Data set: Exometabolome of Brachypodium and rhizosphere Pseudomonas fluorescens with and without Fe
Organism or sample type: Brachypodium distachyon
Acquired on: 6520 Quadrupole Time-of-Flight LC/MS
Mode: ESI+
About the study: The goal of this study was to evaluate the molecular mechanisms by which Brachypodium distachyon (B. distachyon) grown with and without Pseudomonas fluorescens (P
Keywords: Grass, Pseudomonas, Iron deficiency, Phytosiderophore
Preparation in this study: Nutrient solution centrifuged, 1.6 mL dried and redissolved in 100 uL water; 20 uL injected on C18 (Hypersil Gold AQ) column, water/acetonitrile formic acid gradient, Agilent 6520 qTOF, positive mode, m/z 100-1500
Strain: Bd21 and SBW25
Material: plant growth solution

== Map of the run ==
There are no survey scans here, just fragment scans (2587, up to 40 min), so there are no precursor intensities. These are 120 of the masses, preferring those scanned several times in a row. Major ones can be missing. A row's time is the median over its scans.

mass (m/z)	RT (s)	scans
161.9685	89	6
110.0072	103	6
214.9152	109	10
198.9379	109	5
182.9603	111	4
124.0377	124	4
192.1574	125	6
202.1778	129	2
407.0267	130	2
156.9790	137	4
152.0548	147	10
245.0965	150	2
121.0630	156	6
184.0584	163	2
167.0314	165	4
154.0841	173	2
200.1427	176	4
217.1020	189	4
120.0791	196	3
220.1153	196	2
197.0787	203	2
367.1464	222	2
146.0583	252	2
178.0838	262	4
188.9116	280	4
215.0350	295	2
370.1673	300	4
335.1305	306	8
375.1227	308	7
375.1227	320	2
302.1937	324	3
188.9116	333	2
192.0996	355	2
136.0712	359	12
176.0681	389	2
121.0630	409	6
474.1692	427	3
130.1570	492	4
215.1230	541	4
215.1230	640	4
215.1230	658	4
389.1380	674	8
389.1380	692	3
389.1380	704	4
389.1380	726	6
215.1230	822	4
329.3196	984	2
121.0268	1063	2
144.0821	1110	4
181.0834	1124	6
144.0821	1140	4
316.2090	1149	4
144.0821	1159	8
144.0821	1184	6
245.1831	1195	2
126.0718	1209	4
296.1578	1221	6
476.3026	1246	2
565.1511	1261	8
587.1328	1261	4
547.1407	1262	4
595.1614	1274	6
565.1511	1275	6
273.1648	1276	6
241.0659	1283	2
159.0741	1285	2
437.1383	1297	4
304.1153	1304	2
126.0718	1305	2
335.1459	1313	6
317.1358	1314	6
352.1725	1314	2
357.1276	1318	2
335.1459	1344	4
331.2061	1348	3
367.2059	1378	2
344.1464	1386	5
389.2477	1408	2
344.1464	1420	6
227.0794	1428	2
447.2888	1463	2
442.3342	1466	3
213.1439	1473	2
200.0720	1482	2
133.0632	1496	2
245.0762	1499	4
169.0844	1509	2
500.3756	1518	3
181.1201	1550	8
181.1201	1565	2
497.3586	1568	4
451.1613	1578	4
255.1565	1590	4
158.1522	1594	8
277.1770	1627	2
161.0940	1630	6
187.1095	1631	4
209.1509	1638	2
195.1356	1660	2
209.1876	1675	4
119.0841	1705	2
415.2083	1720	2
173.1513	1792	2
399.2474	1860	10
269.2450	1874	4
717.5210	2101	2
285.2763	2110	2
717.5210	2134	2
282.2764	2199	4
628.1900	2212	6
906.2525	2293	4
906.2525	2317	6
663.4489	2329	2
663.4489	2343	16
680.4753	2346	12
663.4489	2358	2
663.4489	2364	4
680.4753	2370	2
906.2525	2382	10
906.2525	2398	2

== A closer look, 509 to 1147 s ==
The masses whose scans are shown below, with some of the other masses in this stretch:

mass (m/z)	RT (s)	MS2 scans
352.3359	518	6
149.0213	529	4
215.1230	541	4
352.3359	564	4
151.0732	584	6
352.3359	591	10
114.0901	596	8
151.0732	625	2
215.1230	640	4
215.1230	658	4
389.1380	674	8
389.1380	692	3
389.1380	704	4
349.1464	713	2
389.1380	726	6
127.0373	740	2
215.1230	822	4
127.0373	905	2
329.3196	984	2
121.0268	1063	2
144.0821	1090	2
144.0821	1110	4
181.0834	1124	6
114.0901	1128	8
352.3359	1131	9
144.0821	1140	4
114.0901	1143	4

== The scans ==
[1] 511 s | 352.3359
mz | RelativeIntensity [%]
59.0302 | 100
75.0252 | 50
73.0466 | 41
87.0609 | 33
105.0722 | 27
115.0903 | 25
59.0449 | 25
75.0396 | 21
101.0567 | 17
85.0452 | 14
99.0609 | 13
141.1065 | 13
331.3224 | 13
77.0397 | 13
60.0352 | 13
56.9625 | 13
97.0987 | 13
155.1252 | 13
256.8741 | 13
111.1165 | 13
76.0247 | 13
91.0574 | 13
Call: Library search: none. No formula scored well. Low-mass fragments fit 111.1165 C8H15+.

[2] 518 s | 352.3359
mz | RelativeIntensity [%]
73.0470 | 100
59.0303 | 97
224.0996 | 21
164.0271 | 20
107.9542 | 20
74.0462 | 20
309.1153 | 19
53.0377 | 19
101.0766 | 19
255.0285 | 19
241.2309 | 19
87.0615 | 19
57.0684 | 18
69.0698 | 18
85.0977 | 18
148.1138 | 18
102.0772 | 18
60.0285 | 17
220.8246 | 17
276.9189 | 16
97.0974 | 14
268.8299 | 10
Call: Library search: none. No formula scored well. Low-mass fragments fit 69.0698 C5H9+, 57.0684 C4H9+, 53.0377 C4H5+.

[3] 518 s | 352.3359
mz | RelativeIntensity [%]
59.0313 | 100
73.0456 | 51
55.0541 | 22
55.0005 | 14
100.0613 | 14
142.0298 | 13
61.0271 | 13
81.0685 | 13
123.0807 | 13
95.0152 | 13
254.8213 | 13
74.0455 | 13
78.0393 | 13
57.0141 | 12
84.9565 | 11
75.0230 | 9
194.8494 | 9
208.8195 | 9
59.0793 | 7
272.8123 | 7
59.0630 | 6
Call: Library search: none. No formula scored well. Low-mass fragments fit 81.0685 C6H9+, 61.0271 C2H5O2+, 55.0541 C4H7+.

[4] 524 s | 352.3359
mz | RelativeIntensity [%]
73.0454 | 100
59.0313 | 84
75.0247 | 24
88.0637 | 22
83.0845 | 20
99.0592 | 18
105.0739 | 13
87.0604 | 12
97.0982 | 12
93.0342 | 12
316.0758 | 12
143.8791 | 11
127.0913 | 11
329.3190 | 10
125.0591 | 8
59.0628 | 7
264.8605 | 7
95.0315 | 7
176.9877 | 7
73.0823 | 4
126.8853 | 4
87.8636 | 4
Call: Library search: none. No formula scored well. Low-mass fragments fit 125.0591 C7H9O2+, 83.0845 C6H11+.

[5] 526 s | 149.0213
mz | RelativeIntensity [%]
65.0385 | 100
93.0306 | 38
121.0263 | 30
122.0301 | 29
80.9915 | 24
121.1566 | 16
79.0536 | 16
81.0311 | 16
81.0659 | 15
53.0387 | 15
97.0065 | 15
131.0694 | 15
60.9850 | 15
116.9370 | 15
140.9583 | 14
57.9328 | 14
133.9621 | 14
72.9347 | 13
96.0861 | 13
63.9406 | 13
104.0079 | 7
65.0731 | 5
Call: Tentative composition C8H5O3+. Much of the strong signal is not assigned to this ion.

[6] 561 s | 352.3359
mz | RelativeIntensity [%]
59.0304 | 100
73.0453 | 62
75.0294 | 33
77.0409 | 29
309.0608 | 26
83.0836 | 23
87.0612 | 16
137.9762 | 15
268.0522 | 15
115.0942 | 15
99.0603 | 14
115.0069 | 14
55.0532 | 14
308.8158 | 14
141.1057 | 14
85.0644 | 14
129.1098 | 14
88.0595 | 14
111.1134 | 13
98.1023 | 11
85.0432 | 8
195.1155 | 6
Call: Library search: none. No formula scored well. Low-mass fragments fit 85.0644 C5H9O+, 55.0532 C4H7+.

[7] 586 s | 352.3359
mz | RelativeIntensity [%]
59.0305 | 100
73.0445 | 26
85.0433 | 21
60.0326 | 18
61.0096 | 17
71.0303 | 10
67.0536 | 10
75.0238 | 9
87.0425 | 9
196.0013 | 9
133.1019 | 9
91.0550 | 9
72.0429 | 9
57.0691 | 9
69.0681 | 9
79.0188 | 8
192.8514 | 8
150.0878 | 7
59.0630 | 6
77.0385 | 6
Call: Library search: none. No formula scored well. Low-mass fragments fit 87.0425 C4H7O2+, 77.0385 C6H5+, 72.0429 C3H6NO+, 67.0536 C5H7+, 57.0691 C4H9+.

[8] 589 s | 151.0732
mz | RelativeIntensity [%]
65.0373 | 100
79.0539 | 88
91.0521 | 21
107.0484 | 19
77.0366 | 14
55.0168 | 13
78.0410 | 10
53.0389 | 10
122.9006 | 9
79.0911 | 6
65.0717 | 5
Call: Ion C9H11O2+, likely [M+H]+ of C9H10O2; structure open.
Peak formulas, by exact mass:
  107.0484 = C7H7O+ (loss of C2H4O)
  79.0539 = C6H7+ (loss of C3H4O2)
  65.0373 = C5H5+ (loss of C4H6O2)
  55.0168 = C3H3O+ (loss of C6H8O)
  53.0389 = C4H5+ (loss of C5H6O2)
Structure candidates for C9H10O2 [M+H]+, most likely first:
  3,4-Dimethylbenzoic acid, Cc1ccc(C(=O)O)cc1C, p=0.12
  none of these, p=0.88

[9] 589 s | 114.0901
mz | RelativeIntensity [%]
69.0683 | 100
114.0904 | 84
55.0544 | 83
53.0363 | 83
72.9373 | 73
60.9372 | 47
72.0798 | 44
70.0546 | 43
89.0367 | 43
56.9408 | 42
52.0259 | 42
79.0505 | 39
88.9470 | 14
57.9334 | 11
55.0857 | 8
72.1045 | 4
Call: Ion C6H12NO+, likely [M+H]+ of C6H11NO; structure open. Much of the strong signal is not assigned to this ion.

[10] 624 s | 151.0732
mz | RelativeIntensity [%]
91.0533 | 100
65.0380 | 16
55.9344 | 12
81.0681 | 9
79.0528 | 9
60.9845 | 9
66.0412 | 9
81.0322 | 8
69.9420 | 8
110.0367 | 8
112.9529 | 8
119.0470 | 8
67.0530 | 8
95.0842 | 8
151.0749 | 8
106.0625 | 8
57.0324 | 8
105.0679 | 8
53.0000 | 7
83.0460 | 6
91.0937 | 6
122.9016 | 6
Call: The ion is C9H11O2+. A better scan would help confirm this.
Peak formulas, by exact mass:
  151.0749 = C9H11O2+ (precursor)
  95.0842 = C7H11+ (loss of C2O2)
  91.0533 = C7H7+ (loss of C2H4O2)
  81.0322 = C5H5O+ (loss of C4H6O)
  79.0528 = C6H7+ (loss of C3H4O2)
  67.0530 = C5H7+ (loss of C4H4O2)
  65.0380 = C5H5+ (loss of C4H6O2)
  57.0324 = C3H5O+ (loss of C6H6O)

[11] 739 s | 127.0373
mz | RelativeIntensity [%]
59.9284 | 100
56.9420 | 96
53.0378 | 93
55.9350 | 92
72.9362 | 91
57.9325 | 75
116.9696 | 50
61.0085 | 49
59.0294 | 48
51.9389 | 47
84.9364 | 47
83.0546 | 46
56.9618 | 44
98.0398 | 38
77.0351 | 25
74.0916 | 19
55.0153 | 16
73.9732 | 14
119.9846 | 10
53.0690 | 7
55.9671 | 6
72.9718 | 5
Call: The ion is C6H7O3+. A better scan would help confirm this. Much of the strong signal is not assigned to this ion.

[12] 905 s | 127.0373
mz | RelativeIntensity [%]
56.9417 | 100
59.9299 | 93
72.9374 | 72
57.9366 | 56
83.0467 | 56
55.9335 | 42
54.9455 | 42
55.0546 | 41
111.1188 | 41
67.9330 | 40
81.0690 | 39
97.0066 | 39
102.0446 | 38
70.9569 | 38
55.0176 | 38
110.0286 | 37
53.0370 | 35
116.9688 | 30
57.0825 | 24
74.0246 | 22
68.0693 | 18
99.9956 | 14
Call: Tentative composition C6H7O3+. A better scan would help confirm this. Much of the strong signal is not assigned to this ion.

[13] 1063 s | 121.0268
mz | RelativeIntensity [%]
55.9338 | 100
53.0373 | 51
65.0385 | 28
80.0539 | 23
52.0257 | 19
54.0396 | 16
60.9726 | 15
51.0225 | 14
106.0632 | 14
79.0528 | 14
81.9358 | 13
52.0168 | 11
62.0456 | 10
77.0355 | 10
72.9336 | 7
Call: Tentative composition C7H5O2+. May be an in-source fragment. Much of the strong signal is not assigned to this ion.

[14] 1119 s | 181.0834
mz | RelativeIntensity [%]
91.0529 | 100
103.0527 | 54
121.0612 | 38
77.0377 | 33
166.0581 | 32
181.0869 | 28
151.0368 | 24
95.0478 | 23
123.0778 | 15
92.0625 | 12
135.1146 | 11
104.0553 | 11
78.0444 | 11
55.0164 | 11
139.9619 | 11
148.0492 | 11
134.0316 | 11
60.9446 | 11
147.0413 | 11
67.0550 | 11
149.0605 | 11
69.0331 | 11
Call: Ion C10H13O3+, likely [M+H]+ of C10H12O3; structure open. A better scan would help confirm this.
Peak formulas, by exact mass:
  151.0368 = C8H7O3+ (loss of C2H6)
  103.0527 = C8H7+ (loss of C2H6O3)
  95.0478 = C6H7O+ (loss of C4H6O2)
  91.0529 = C7H7+ (loss of C3H6O3)
  77.0377 = C6H5+
  69.0331 = C4H5O+
  55.0164 = C3H3O+

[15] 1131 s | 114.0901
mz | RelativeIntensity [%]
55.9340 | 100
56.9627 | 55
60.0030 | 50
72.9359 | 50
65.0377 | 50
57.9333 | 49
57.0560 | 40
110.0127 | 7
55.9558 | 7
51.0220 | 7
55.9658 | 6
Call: The ion is C6H12NO+. A better scan would help confirm this. Much of the strong signal is not assigned to this ion.

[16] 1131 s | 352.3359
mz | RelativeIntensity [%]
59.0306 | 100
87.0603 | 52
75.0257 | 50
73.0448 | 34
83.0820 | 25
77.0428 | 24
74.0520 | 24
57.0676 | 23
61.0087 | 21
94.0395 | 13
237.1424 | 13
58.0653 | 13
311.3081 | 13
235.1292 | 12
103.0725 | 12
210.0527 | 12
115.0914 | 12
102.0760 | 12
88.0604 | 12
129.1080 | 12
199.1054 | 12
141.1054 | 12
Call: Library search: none. No formula scored well. Low-mass fragments fit 58.0653 C3H8N+.

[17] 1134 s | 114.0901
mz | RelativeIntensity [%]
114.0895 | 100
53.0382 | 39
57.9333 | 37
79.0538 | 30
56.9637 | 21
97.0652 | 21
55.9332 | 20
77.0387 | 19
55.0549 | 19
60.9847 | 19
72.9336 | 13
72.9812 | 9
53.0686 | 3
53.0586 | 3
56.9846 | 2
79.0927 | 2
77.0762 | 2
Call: Tentative composition C6H12NO+.

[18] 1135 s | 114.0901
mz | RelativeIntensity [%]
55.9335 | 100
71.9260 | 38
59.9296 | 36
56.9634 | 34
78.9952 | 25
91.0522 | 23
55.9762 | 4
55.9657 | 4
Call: Likely inorganic or metal-containing ion.

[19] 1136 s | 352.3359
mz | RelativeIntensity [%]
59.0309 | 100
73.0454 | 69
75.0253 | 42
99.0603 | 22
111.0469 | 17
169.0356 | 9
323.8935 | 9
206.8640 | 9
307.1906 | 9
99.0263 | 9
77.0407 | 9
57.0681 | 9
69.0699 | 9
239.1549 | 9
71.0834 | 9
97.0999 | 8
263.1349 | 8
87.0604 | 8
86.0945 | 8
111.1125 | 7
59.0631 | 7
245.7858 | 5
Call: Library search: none. No formula scored well. Low-mass fragments fit 97.0999 C7H13+, 69.0699 C5H9+.

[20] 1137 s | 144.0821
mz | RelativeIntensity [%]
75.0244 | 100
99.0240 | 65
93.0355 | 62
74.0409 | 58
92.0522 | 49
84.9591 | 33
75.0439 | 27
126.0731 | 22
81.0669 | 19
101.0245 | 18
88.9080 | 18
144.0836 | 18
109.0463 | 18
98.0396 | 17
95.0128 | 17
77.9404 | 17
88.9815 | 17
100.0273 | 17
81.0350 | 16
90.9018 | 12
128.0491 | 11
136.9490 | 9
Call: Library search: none. No formula scored well. Mass differences fit H2O + NH3 to 109.0463, C2H7N to 99.0240, C2H6O to 98.0396. Low-mass fragments fit 128.0491 C9H6N+.

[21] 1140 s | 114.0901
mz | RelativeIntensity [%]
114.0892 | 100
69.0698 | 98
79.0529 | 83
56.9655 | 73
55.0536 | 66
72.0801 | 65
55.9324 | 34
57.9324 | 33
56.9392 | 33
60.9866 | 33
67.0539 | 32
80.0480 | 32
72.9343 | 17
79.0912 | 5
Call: The ion is C6H12NO+.
Peak formulas, by exact mass:
  114.0892 = C6H12NO+ (precursor)
  80.0480 = C5H6N+
  79.0529 = C6H7+ (loss of H2O + NH3)
  72.0801 = C4H10N+ (loss of C2H2O)
  69.0698 = C5H9+ (loss of CH3NO)
  67.0539 = C5H7+ (loss of CH5NO)
  55.0536 = C4H7+ (loss of C2H5NO)

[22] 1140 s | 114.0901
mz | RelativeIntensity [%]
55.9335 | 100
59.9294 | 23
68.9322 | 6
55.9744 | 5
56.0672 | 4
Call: The ion is C6H12NO+. A better scan would help confirm this. Much of the strong signal is not assigned to this ion.

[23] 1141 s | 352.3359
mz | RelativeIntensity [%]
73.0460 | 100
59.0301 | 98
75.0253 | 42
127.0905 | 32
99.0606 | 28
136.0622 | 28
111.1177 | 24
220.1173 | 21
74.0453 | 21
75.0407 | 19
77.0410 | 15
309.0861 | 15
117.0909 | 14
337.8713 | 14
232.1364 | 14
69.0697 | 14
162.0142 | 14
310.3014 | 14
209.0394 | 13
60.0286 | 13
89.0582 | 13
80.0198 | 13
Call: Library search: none. No formula scored well. Low-mass fragments fit 117.0909 C6H13O2+, 89.0582 C4H9O2+, 69.0697 C5H9+.

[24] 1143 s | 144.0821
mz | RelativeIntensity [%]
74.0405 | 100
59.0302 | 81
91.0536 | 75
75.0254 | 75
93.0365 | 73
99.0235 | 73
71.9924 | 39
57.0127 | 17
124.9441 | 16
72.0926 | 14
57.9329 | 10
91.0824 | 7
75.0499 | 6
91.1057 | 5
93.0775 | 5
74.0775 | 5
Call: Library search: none. No formula scored well. Mass differences fit C2H7N to 99.0235. Low-mass fragments fit 91.0536 C7H7+.

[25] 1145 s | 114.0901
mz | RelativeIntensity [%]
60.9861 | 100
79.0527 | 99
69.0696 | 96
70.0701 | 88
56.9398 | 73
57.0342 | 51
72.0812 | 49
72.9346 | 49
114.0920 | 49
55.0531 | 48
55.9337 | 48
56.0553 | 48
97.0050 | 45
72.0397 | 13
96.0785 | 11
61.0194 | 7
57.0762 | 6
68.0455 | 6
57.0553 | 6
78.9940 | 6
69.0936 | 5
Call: Ion C6H12NO+, likely [M+H]+ of C6H11NO; structure open. Much of the strong signal is not assigned to this ion.

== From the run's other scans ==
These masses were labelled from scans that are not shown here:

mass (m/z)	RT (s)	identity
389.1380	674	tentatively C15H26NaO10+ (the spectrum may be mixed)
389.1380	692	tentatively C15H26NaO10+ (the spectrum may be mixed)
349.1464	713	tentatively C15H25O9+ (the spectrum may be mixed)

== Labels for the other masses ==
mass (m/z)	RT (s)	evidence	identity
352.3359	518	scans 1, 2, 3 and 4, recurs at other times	unknown (perhaps background, or a peak's tail)
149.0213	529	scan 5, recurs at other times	tentatively C8H5O3+ (the spectrum may be mixed) (perhaps background, or a peak's tail)
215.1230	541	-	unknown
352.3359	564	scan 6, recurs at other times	unknown (perhaps background, or a peak's tail)
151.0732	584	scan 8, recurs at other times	probably C9H10O2 [M+H]+ (perhaps background, or a peak's tail)
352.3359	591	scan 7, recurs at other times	unknown (perhaps background, or a peak's tail)
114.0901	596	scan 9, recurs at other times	probably C6H11NO [M+H]+ (the spectrum may be mixed) (perhaps background, or a peak's tail)
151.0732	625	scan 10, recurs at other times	probably C9H11O2+ (perhaps background, or a peak's tail)
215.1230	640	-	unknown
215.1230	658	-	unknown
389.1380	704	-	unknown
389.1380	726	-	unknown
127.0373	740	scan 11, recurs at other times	probably C6H7O3+ (the spectrum may be mixed) (perhaps background, or a peak's tail)
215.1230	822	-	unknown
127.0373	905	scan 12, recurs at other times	tentatively C6H7O3+ (the spectrum may be mixed) (perhaps background, or a peak's tail)
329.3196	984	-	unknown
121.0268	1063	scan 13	tentatively C7H5O2+ (the spectrum may be mixed)
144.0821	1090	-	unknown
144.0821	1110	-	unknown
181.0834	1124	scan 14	probably C10H12O3 [M+H]+
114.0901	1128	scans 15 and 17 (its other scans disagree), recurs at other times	probably C6H12NO+ (the spectrum may be mixed) (perhaps background, or a peak's tail)
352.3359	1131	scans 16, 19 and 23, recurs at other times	unknown (perhaps background, or a peak's tail)
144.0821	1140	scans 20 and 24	unknown
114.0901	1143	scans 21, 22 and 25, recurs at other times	probably C6H11NO [M+H]+ (the spectrum may be mixed) (perhaps background, or a peak's tail)